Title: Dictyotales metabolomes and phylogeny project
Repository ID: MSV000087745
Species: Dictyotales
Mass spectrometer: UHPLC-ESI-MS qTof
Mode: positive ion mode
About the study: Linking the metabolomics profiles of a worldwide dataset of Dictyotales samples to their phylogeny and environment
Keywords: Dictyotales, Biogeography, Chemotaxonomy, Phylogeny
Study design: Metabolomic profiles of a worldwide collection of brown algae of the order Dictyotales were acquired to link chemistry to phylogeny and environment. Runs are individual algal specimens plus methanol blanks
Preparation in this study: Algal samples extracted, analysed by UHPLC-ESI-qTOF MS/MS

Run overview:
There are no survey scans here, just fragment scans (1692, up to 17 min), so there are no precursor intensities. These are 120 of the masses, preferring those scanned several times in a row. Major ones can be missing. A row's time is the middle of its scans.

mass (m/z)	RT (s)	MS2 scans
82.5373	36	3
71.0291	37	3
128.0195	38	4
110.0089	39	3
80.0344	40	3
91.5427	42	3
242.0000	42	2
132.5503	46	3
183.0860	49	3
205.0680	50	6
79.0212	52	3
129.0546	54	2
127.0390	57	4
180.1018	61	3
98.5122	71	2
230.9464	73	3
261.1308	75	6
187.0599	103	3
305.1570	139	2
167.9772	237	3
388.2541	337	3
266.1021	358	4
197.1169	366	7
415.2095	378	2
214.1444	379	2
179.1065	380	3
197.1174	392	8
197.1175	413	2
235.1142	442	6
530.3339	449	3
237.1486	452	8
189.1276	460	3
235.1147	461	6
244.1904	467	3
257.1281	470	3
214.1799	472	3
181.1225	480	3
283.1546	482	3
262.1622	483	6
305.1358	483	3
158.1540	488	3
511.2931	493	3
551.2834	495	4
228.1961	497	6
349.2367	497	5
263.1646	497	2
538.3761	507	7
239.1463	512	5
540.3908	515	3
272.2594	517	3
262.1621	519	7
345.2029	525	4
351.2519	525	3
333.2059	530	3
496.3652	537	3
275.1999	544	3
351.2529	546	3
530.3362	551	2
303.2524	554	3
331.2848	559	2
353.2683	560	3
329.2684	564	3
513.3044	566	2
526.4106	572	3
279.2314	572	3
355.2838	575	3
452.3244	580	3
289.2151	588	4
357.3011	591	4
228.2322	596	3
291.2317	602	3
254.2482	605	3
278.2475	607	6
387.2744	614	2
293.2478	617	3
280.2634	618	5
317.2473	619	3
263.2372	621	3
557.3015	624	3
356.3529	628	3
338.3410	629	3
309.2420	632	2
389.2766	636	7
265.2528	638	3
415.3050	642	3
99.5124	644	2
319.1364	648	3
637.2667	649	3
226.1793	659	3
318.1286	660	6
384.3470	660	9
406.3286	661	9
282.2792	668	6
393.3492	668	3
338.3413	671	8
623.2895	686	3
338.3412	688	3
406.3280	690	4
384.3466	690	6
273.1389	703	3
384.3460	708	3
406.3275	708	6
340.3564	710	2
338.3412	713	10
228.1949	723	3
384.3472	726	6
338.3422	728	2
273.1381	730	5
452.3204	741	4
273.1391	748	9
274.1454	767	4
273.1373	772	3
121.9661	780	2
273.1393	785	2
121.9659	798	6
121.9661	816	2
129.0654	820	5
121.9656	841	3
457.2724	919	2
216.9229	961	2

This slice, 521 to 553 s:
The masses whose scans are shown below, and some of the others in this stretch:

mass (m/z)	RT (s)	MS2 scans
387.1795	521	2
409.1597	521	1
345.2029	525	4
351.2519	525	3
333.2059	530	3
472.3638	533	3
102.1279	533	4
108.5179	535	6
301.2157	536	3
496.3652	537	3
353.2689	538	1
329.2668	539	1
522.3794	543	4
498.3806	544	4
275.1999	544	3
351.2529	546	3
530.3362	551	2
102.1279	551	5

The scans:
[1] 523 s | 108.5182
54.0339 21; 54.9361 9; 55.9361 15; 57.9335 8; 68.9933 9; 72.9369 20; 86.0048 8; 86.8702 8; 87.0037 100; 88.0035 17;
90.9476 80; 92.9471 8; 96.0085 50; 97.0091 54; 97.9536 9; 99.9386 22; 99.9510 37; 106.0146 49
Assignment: Unassigned.

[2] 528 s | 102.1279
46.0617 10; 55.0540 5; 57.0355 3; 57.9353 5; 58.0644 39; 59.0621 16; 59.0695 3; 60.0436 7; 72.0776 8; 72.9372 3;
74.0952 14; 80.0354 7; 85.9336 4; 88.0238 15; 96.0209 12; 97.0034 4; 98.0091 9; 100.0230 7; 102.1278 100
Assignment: The ion is C6H16N+. This scan alone may not settle the call.

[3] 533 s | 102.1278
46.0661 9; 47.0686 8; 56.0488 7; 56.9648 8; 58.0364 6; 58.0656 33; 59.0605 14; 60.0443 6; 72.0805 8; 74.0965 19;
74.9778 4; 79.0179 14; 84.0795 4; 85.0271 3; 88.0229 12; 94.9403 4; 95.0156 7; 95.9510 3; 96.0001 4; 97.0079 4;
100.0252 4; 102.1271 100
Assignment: Tentatively Triethylamine, CCN(CC)CC (C6H15N, [M+H]+).

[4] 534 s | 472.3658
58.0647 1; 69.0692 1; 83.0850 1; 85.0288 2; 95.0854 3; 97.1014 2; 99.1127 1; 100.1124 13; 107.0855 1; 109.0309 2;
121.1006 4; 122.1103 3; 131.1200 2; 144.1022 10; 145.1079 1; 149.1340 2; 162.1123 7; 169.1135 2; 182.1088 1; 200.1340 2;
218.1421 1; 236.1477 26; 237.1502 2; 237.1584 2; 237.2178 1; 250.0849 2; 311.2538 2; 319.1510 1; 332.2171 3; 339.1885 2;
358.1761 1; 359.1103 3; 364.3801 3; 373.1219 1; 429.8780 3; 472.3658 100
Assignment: Fragments with one fitting formula: 144.1022 C7H14NO2+, 121.1006 C9H13+, 100.1124 C6H14N+, 97.1014 C7H13+, 95.0854 C7H11+, 85.0288 C4H5O2+, 69.0692 C5H9+, 58.0647 C3H8N+.

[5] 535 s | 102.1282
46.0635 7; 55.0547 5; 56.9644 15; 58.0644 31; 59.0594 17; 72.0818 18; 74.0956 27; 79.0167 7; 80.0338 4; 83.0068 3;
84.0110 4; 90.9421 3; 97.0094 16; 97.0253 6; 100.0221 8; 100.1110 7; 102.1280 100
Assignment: Tentatively Triethylamine, CCN(CC)CC (C6H15N, [M+H]+).

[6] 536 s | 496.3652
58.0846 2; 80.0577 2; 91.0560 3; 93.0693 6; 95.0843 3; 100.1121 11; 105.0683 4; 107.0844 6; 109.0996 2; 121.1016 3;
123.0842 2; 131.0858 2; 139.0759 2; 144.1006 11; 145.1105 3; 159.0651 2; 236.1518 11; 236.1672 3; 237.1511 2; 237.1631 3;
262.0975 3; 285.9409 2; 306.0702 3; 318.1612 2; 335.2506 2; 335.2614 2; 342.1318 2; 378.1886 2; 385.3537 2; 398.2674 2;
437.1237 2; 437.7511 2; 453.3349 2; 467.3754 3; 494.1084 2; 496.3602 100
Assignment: Ion formula probably C28H50NO6+. This scan alone may not settle the call.

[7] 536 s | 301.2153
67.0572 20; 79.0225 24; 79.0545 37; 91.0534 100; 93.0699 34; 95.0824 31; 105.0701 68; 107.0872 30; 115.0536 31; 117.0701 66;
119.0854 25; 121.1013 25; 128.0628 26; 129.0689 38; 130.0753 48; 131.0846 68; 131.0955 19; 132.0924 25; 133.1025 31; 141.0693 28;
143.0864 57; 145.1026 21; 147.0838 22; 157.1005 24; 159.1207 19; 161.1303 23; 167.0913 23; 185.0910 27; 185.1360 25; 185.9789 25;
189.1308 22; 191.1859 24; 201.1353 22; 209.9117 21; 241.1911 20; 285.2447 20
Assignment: The ion is C20H29O2+.
Peak assignments: 79.0545: C6H7+; 91.0534: C7H7+; 93.0699: C7H9+; 105.0701: C8H9+; 115.0536: C9H7+; 117.0701: C9H9+; 119.0854: C9H11+; 121.1013: C9H13+; 128.0628: C10H8+•; 129.0689: C10H9+; 131.0846: C10H11+; 132.0924: C10H12+•; 141.0693: C11H9+; 143.0864: C11H11+; 157.1005: C12H13+

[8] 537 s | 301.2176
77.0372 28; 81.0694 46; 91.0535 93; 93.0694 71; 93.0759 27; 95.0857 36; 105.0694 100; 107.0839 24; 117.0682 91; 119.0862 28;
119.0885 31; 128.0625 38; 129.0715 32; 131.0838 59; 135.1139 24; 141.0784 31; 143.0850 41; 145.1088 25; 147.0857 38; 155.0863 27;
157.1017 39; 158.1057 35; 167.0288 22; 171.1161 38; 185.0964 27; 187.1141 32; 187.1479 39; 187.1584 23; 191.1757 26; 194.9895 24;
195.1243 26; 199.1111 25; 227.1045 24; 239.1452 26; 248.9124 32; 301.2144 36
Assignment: The ion is C20H29O2+. This scan alone may not settle the call. Much of the strong signal is not assigned to this ion.

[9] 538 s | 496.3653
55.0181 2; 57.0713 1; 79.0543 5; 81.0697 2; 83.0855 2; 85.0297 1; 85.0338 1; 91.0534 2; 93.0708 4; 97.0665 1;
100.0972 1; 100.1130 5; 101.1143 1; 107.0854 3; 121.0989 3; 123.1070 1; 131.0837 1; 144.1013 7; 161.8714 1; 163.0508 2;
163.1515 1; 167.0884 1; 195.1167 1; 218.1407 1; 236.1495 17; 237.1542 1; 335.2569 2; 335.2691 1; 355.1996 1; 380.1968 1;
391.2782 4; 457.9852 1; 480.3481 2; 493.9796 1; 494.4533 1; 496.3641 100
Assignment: Ion formula probably C28H50NO6+. This scan alone may not settle the call.
Peak assignments: 55.0181: C3H3O+; 79.0543: C6H7+; 81.0697: C6H9+; 83.0855: C6H11+; 91.0534: C7H7+; 93.0708: C7H9+; 100.1130: C6H14N+; 107.0854: C8H11+; 144.1013: C7H14NO2+; 195.1167: C15H15+; 236.1495: C10H22NO5+; 335.2569: C21H35O3+; 496.3641: precursor

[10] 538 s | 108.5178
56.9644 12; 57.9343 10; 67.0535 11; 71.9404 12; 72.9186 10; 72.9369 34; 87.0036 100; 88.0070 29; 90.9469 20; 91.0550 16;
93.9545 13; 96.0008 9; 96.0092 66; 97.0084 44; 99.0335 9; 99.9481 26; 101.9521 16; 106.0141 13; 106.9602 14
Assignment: Unassigned.

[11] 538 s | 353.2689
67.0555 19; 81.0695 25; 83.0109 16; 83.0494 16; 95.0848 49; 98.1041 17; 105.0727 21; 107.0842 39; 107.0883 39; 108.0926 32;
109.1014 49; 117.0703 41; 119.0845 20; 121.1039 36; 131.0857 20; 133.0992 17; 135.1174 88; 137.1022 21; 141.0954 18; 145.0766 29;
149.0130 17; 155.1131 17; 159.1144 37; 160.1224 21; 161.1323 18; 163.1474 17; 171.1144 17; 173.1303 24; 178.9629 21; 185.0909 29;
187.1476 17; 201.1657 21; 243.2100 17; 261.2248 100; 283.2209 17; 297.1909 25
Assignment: The ion is C21H37O4+. Much of the strong signal is not assigned to this ion.

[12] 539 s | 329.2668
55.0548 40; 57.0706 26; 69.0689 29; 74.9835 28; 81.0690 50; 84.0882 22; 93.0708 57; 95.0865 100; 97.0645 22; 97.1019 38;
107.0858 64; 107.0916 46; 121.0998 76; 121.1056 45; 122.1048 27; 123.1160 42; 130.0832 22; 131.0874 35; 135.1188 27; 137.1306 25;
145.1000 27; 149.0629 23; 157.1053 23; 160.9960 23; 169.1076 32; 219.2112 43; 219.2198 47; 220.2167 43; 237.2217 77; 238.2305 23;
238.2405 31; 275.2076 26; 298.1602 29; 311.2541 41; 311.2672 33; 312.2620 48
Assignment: Ion formula probably C19H37O4+.

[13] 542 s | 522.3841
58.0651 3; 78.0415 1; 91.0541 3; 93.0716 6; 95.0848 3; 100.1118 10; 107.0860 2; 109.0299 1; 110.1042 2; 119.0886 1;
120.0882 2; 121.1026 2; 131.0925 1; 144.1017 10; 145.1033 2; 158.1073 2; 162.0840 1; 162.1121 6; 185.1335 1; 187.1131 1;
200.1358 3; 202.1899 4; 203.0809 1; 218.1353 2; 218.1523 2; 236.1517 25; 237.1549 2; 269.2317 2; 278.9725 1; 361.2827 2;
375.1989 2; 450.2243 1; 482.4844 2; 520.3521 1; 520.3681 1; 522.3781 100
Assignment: Fragments with one fitting formula: 107.0860 C8H11+, 100.1118 C6H14N+, 95.0848 C7H11+, 91.0541 C7H7+, 58.0651 C3H8N+.

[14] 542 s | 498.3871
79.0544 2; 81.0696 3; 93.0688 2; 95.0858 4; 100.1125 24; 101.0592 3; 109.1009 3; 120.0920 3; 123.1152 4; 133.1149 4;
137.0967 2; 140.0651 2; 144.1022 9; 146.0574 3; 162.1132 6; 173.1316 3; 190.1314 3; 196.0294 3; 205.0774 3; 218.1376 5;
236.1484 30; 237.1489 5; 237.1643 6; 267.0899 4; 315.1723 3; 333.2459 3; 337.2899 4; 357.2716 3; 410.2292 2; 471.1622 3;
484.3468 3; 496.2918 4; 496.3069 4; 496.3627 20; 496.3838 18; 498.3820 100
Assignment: Fragments with one fitting formula: 173.1316 C13H17+, 162.1132 C7H16NO3+, 144.1022 C7H14NO2+, 137.0967 C9H13O+, 109.1009 C8H13+, 100.1125 C6H14N+, 95.0858 C7H11+, 81.0696 C6H9+, 79.0544 C6H7+.

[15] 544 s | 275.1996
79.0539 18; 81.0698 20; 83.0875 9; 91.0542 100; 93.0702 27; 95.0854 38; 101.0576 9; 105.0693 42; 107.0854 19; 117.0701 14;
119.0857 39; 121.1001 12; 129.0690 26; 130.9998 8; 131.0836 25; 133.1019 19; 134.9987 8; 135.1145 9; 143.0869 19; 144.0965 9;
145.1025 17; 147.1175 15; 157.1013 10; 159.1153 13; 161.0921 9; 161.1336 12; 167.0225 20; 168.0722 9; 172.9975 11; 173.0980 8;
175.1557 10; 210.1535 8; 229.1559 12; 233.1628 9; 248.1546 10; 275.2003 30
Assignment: The ion is C18H27O2+.
Peak assignments: 79.0539: C6H7+; 81.0698: C6H9+; 91.0542: C7H7+; 93.0702: C7H9+; 95.0854: C7H11+; 105.0693: C8H9+; 107.0854: C8H11+; 117.0701: C9H9+; 119.0857: C9H11+; 129.0690: C10H9+; 133.1019: C10H13+; 147.1175: C11H15+; 157.1013: C12H13+; 275.2003: precursor

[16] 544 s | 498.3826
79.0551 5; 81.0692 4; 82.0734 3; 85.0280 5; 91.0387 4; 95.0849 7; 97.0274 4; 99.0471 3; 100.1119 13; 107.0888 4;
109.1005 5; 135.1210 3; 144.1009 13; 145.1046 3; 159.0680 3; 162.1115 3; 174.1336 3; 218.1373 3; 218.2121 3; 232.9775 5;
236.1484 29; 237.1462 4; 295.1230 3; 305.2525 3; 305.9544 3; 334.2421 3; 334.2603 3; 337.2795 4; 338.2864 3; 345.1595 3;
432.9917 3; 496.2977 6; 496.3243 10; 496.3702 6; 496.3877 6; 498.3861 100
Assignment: Fragments with one fitting formula: 109.1005 C8H13+, 100.1119 C6H14N+, 95.0849 C7H11+, 91.0387 C3H7O3+, 85.0280 C4H5O2+, 81.0692 C6H9+, 79.0551 C6H7+.

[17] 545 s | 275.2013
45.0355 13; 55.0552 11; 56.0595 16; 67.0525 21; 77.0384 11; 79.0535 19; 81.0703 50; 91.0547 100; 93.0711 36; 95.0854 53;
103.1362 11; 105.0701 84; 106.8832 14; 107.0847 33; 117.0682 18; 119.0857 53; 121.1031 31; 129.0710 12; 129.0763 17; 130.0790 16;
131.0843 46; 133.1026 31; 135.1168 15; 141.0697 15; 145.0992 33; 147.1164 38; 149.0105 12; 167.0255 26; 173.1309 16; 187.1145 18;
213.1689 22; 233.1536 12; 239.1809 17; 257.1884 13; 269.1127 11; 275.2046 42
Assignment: The ion is C18H27O2+. This scan alone may not settle the call.

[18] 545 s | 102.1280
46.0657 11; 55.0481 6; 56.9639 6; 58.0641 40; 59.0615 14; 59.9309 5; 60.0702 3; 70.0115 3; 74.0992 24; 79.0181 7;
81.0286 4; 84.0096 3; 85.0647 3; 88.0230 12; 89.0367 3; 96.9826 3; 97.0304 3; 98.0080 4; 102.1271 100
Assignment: The ion is C6H16N+. This scan alone may not settle the call.

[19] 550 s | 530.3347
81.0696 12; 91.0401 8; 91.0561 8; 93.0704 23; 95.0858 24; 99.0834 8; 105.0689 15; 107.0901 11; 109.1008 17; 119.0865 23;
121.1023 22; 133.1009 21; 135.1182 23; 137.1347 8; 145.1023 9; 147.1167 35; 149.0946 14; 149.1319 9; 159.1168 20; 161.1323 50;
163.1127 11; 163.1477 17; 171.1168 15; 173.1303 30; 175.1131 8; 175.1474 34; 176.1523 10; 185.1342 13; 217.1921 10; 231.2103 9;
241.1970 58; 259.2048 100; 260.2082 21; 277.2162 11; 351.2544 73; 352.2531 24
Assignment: Likely formula C27H44O9 ([M+NH4]+, ion C27H48NO9+).
Peak assignments: 81.0696: C6H9+; 93.0704: C7H9+; 95.0858: C7H11+; 105.0689: C8H9+; 109.1008: C8H13+; 119.0865: C9H11+; 133.1009: C10H13+; 147.1167: C11H15+; 149.1319: C11H17+; 159.1168: C12H15+; 161.1323: C12H17+; 163.1477: C12H19+; 171.1168: C13H15+; 175.1474: C13H19+; 231.2103: C17H27+; 259.2048: C18H27O+; 277.2162: C18H29O2+; 351.2544: C21H35O4+

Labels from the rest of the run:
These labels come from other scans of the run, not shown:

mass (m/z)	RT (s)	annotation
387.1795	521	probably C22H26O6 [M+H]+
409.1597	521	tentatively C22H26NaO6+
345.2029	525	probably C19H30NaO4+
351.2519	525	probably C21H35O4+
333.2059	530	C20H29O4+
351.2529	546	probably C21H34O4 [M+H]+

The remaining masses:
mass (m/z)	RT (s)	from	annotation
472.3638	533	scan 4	unlabelled
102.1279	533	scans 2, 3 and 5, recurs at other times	tentatively Triethylamine, C6H15N [M+H]+, usually a lab contaminant (perhaps background, or a peak's tail)
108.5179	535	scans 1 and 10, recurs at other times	unlabelled (perhaps background, or a peak's tail)
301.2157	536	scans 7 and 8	C20H29O2+
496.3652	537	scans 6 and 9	tentatively C28H50NO6+
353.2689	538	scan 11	probably C21H37O4+ (the spectrum may be mixed)
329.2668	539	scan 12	tentatively C19H37O4+
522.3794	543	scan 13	unlabelled
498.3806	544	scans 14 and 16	unlabelled
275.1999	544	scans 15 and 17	C18H27O2+
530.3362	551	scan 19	probably C27H44O9 [M+NH4]+
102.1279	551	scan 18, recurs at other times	probably C6H16N+ (perhaps background, or a peak's tail)